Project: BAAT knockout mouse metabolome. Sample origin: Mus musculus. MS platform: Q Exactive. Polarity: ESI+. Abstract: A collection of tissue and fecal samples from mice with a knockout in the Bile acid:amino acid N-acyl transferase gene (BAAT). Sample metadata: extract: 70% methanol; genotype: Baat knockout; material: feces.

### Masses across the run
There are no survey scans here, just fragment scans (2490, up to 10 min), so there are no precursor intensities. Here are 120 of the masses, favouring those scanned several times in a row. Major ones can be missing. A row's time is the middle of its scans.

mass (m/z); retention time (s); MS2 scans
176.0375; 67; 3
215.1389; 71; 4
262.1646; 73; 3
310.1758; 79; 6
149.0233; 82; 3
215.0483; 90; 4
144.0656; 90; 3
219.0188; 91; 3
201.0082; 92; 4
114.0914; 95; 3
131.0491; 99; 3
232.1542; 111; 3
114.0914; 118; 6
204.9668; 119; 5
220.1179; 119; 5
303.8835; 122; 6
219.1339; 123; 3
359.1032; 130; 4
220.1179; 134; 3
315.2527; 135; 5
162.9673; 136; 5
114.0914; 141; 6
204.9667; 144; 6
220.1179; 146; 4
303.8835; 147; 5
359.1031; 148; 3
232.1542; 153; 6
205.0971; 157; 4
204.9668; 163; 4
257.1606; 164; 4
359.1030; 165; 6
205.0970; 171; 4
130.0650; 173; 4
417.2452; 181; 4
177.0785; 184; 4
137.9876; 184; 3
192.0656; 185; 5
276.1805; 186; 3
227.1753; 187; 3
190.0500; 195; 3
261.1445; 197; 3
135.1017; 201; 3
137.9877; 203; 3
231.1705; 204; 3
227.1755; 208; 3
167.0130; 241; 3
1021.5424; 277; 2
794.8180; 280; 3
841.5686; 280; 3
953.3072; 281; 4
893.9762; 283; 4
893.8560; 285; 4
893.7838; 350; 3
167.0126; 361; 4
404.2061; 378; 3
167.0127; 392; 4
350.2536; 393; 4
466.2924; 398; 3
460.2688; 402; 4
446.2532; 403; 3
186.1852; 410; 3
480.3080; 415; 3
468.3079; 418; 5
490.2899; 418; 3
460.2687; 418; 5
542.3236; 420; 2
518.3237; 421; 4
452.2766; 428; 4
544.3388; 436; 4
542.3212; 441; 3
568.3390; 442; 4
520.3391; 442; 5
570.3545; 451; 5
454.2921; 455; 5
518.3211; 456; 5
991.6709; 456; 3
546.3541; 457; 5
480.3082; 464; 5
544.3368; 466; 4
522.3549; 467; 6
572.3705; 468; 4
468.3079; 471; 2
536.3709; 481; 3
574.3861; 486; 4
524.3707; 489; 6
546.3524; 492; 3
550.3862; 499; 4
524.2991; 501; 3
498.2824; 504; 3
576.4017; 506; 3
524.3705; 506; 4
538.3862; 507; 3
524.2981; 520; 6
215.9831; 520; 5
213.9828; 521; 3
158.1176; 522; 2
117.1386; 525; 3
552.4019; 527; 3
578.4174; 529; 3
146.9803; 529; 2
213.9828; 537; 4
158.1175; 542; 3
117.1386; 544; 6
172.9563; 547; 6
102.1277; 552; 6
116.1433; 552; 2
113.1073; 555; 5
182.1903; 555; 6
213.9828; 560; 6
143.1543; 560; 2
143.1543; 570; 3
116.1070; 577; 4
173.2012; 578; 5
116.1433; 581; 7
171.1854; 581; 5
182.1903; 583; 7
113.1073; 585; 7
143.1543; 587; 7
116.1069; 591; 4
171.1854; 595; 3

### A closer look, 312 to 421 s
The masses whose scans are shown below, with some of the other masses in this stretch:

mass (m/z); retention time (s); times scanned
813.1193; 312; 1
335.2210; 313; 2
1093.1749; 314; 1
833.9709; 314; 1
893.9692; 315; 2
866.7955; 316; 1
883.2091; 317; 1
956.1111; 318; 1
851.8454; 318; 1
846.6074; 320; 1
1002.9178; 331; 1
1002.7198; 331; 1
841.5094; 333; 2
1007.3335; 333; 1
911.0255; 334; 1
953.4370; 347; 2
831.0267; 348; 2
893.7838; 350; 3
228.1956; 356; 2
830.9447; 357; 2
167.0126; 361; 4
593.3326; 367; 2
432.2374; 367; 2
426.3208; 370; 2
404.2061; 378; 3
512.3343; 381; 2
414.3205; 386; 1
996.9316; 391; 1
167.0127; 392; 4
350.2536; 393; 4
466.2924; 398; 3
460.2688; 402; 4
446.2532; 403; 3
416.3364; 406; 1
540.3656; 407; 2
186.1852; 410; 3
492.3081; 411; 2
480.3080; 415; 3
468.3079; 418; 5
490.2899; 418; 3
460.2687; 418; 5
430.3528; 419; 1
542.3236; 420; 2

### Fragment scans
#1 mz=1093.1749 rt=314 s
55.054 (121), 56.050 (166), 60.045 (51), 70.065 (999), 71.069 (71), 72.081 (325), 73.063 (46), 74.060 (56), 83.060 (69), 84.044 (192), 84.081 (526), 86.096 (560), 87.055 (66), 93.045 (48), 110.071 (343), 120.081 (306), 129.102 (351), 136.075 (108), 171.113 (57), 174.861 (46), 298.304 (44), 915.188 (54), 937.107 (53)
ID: By mass alone: 171.113 C8H15N2O2+, 136.075 C8H10NO+, 129.102 C6H13N2O+, 120.081 C8H10N+, 110.071 C5H8N3+, 87.055 C3H7N2O+, 86.096 C5H12N+, 84.081 C5H10N+, 84.044 C4H6NO+, 83.060 C4H7N2+, 74.060 C3H8NO+, 72.081 C4H10N+, 70.065 C4H8N+, 60.045 C2H6NO+, 56.050 C3H6N+, 55.054 C4H7+. Commonly read as 120.081 (phenylalanine immonium), 110.071 (histidine immonium), 86.096 (leucine or isoleucine immonium), though other structures fit.

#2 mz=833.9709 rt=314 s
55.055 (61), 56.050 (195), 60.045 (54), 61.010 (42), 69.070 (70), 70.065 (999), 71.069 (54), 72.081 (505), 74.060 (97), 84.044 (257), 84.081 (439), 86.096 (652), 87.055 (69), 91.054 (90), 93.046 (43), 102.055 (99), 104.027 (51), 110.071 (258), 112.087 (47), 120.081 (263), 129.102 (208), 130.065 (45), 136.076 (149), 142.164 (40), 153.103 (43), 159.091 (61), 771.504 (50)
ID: By mass alone: 159.091 C10H11N2+, 136.076 C8H10NO+, 129.102 C6H13N2O+, 120.081 C8H10N+, 110.071 C5H8N3+, 102.055 C4H8NO2+, 91.054 C7H7+, 87.055 C3H7N2O+, 86.096 C5H12N+, 84.081 C5H10N+, 84.044 C4H6NO+, 74.060 C3H8NO+, 72.081 C4H10N+, 70.065 C4H8N+, 69.070 C5H9+, 60.045 C2H6NO+, 56.050 C3H6N+, 55.055 C4H7+. Commonly read as 120.081 (phenylalanine immonium), 110.071 (histidine immonium), 86.096 (leucine or isoleucine immonium), though other structures fit.

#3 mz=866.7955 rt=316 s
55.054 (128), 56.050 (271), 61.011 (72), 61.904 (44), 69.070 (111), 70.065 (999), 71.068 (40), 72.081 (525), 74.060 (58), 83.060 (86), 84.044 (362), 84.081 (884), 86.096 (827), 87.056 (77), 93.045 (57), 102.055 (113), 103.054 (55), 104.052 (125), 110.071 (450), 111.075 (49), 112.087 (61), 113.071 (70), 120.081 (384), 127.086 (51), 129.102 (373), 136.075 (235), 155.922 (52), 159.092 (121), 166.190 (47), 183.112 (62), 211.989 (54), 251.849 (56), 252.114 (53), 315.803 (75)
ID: By mass alone: 159.092 C10H11N2+, 136.075 C8H10NO+, 129.102 C6H13N2O+, 120.081 C8H10N+, 113.071 C5H9N2O+, 112.087 C5H10N3+, 110.071 C5H8N3+, 103.054 C8H7+, 102.055 C4H8NO2+, 93.045 C5H5N2+, 87.056 C3H7N2O+, 86.096 C5H12N+, 84.081 C5H10N+, 84.044 C4H6NO+, 83.060 C4H7N2+, 74.060 C3H8NO+, 72.081 C4H10N+, 70.065 C4H8N+, 69.070 C5H9+, 56.050 C3H6N+, 55.054 C4H7+. Commonly read as 136.075 (tyrosine immonium), 120.081 (phenylalanine immonium), 110.071 (histidine immonium), though other structures fit.

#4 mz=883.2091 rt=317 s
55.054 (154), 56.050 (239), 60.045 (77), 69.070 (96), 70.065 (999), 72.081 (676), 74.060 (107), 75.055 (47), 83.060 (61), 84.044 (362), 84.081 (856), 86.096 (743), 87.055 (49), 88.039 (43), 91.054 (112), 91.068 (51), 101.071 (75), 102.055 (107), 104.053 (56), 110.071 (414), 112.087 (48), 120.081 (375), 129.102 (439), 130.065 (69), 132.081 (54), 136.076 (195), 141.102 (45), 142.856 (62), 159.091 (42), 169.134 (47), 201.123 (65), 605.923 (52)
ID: By mass alone: 136.076 C8H10NO+, 132.081 C9H10N+, 130.065 C9H8N+, 129.102 C6H13N2O+, 120.081 C8H10N+, 110.071 C5H8N3+, 102.055 C4H8NO2+, 101.071 C4H9N2O+, 91.054 C7H7+, 86.096 C5H12N+, 84.081 C5H10N+, 84.044 C4H6NO+, 83.060 C4H7N2+, 74.060 C3H8NO+, 72.081 C4H10N+, 70.065 C4H8N+, 69.070 C5H9+, 60.045 C2H6NO+, 56.050 C3H6N+, 55.054 C4H7+. Commonly read as 136.076 (tyrosine immonium), 120.081 (phenylalanine immonium), 110.071 (histidine immonium), though other structures fit.

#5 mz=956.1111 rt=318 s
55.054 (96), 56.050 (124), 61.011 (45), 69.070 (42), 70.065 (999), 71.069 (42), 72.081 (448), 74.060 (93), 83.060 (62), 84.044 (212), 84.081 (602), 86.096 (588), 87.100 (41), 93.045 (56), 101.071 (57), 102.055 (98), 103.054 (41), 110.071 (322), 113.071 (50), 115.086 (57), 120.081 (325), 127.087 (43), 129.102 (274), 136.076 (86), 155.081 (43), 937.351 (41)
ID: By mass alone: 136.076 C8H10NO+, 129.102 C6H13N2O+, 120.081 C8H10N+, 115.086 C5H11N2O+, 113.071 C5H9N2O+, 110.071 C5H8N3+, 102.055 C4H8NO2+, 101.071 C4H9N2O+, 93.045 C5H5N2+, 86.096 C5H12N+, 84.081 C5H10N+, 84.044 C4H6NO+, 83.060 C4H7N2+, 74.060 C3H8NO+, 72.081 C4H10N+, 70.065 C4H8N+, 56.050 C3H6N+, 55.054 C4H7+. Commonly read as 120.081 (phenylalanine immonium), 110.071 (histidine immonium), 86.096 (leucine or isoleucine immonium), though other structures fit.

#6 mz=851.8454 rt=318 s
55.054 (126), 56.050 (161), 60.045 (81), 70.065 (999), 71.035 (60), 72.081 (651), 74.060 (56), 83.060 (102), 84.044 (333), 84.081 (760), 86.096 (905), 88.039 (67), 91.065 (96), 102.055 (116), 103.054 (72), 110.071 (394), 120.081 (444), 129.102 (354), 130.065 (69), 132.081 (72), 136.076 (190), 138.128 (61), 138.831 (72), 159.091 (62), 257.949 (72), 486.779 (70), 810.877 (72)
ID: By mass alone: 159.091 C10H11N2+, 138.128 C9H16N+, 136.076 C8H10NO+, 132.081 C9H10N+, 130.065 C9H8N+, 129.102 C6H13N2O+, 120.081 C8H10N+, 110.071 C5H8N3+, 103.054 C8H7+, 102.055 C4H8NO2+, 88.039 C3H6NO2+, 86.096 C5H12N+, 84.081 C5H10N+, 84.044 C4H6NO+, 83.060 C4H7N2+, 74.060 C3H8NO+, 72.081 C4H10N+, 70.065 C4H8N+, 60.045 C2H6NO+, 56.050 C3H6N+, 55.054 C4H7+. Commonly read as 136.076 (tyrosine immonium), 120.081 (phenylalanine immonium), 110.071 (histidine immonium), though other structures fit.

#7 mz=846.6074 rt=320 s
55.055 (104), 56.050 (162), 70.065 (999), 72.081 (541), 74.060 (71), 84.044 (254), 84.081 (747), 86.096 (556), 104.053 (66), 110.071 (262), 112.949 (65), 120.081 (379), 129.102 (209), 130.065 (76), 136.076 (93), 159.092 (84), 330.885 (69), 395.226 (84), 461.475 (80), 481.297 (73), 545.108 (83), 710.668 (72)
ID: By mass alone: 159.092 C10H11N2+, 136.076 C8H10NO+, 130.065 C9H8N+, 129.102 C6H13N2O+, 120.081 C8H10N+, 110.071 C5H8N3+, 86.096 C5H12N+, 84.081 C5H10N+, 84.044 C4H6NO+, 74.060 C3H8NO+, 72.081 C4H10N+, 70.065 C4H8N+, 56.050 C3H6N+, 55.055 C4H7+. Commonly read as 120.081 (phenylalanine immonium), 110.071 (histidine immonium), 86.096 (leucine or isoleucine immonium), though other structures fit.

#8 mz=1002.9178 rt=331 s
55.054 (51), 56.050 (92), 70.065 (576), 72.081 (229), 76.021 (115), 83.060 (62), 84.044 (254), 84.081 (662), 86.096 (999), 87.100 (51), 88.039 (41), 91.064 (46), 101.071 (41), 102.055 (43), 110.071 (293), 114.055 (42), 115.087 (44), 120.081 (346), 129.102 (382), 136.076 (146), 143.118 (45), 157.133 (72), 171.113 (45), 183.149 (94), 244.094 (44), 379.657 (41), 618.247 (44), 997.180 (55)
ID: By mass alone: 157.133 C8H17N2O+, 136.076 C8H10NO+, 129.102 C6H13N2O+, 120.081 C8H10N+, 110.071 C5H8N3+, 86.096 C5H12N+, 84.081 C5H10N+, 84.044 C4H6NO+, 83.060 C4H7N2+, 72.081 C4H10N+, 70.065 C4H8N+, 56.050 C3H6N+, 55.054 C4H7+. Commonly read as 120.081 (phenylalanine immonium), 110.071 (histidine immonium), 86.096 (leucine or isoleucine immonium), though other structures fit.

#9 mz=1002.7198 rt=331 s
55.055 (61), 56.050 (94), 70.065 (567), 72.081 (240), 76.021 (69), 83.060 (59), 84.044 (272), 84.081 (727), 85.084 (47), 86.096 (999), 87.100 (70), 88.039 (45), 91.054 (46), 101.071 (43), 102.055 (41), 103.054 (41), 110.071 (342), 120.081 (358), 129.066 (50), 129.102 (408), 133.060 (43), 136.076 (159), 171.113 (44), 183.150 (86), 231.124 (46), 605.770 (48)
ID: By mass alone: 136.076 C8H10NO+, 129.102 C6H13N2O+, 120.081 C8H10N+, 110.071 C5H8N3+, 86.096 C5H12N+, 84.081 C5H10N+, 84.044 C4H6NO+, 83.060 C4H7N2+, 72.081 C4H10N+, 70.065 C4H8N+, 56.050 C3H6N+, 55.055 C4H7+. Commonly read as 136.076 (tyrosine immonium), 120.081 (phenylalanine immonium), 110.071 (histidine immonium), though other structures fit.

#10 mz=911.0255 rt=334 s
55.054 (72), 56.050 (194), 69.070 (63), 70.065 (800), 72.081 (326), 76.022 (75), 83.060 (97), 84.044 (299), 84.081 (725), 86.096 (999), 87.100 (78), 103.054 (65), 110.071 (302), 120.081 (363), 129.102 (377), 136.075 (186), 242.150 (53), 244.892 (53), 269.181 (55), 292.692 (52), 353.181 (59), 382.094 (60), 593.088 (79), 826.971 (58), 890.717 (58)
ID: By mass alone: 136.075 C8H10NO+, 129.102 C6H13N2O+, 120.081 C8H10N+, 110.071 C5H8N3+, 103.054 C8H7+, 86.096 C5H12N+, 84.081 C5H10N+, 84.044 C4H6NO+, 83.060 C4H7N2+, 72.081 C4H10N+, 70.065 C4H8N+, 69.070 C5H9+, 56.050 C3H6N+, 55.054 C4H7+. Commonly read as 136.075 (tyrosine immonium), 120.081 (phenylalanine immonium), 110.071 (histidine immonium), though other structures fit.

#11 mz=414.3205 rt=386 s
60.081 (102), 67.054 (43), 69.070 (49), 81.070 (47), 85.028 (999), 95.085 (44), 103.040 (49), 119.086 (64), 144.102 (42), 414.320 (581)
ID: acylcarnitine; CAR 16:1;O; C23H43NO5; [M+H]+. Only the carbons, unsaturation and extra oxygens of the chain are known.
Assigned peaks:
60.081 C3H10N+
67.054 C5H7+
69.070 C5H9+
81.070 C6H9+
85.028 C4H5O2+
95.085 C7H11+
103.040 C4H7O3+
119.086 C9H11+
144.102 C7H14NO2+
414.320 precursor

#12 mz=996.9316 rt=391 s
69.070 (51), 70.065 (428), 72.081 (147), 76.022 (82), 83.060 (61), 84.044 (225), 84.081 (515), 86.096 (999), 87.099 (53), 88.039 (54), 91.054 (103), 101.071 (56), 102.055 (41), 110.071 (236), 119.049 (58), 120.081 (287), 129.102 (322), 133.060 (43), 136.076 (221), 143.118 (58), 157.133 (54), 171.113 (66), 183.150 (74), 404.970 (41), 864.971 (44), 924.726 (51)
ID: By mass alone: 171.113 C8H15N2O2+, 157.133 C8H17N2O+, 143.118 C7H15N2O+, 136.076 C8H10NO+, 129.102 C6H13N2O+, 120.081 C8H10N+, 110.071 C5H8N3+, 101.071 C4H9N2O+, 91.054 C7H7+, 88.039 C3H6NO2+, 86.096 C5H12N+, 84.081 C5H10N+, 84.044 C4H6NO+, 83.060 C4H7N2+, 72.081 C4H10N+, 70.065 C4H8N+, 69.070 C5H9+. Commonly read as 136.076 (tyrosine immonium), 120.081 (phenylalanine immonium), 110.071 (histidine immonium), though other structures fit.

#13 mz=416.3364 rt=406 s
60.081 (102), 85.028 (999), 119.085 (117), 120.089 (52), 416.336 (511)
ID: Level 3: CAR 16:0;O | C23H45NO5 | [M+H]+.
Assigned peaks:
60.081 C3H10N+
85.028 C4H5O2+
119.085 C9H11+
416.336 precursor

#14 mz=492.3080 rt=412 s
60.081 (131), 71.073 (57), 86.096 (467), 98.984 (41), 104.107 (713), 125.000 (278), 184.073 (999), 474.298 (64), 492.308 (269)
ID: A weak lead: LPC 16:2, C24H46NO7P, [M+H]+.
Assigned peaks:
60.081 C3H10N+
86.096 C5H12N+
98.984 H4O4P+
104.107 C5H14NO+
125.000 C2H6O4P+
184.073 C5H15NO4P+
474.298 C24H45NO6P+ loss of H2O
492.308 precursor

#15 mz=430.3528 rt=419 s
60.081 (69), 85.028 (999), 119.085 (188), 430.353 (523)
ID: acylcarnitine; CAR 17:0;O; C24H47NO5; [M+H]+.
Assigned peaks:
60.081 C3H10N+
85.028 C4H5O2+
119.085 C9H11+
430.353 precursor

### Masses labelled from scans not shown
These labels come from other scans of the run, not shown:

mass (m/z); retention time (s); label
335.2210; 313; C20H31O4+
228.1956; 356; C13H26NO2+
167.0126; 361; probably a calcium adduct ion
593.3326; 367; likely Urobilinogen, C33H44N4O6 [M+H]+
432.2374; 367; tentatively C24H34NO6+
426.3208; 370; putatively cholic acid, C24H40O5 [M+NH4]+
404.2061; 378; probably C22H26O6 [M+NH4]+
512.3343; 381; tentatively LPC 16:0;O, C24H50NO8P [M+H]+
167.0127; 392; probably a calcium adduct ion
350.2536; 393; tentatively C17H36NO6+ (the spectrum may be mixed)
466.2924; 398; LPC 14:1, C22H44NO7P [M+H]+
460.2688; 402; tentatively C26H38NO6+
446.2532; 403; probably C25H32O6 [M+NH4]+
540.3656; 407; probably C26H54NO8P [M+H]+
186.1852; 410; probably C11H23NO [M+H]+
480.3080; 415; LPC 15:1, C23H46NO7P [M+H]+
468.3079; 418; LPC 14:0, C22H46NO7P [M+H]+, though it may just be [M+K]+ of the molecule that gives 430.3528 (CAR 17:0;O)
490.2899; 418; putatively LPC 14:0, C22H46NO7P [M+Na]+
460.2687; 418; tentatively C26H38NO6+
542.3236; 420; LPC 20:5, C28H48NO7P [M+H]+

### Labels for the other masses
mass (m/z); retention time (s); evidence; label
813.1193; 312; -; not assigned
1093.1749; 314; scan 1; not assigned
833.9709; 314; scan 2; not assigned
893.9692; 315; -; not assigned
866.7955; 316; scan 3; not assigned
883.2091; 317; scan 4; not assigned
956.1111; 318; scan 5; not assigned
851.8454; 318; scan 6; not assigned
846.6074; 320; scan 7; not assigned
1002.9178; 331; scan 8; not assigned
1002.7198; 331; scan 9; not assigned
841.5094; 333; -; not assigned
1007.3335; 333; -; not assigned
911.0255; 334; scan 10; not assigned
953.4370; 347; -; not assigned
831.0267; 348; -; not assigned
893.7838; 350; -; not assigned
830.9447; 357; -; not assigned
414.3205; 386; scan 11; CAR 16:1;O, C23H43NO5 [M+H]+
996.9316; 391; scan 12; not assigned
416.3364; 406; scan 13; CAR 16:0;O, C23H45NO5 [M+H]+
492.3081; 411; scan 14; tentatively LPC 16:2, C24H46NO7P [M+H]+
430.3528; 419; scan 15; CAR 17:0;O, C24H47NO5 [M+H]+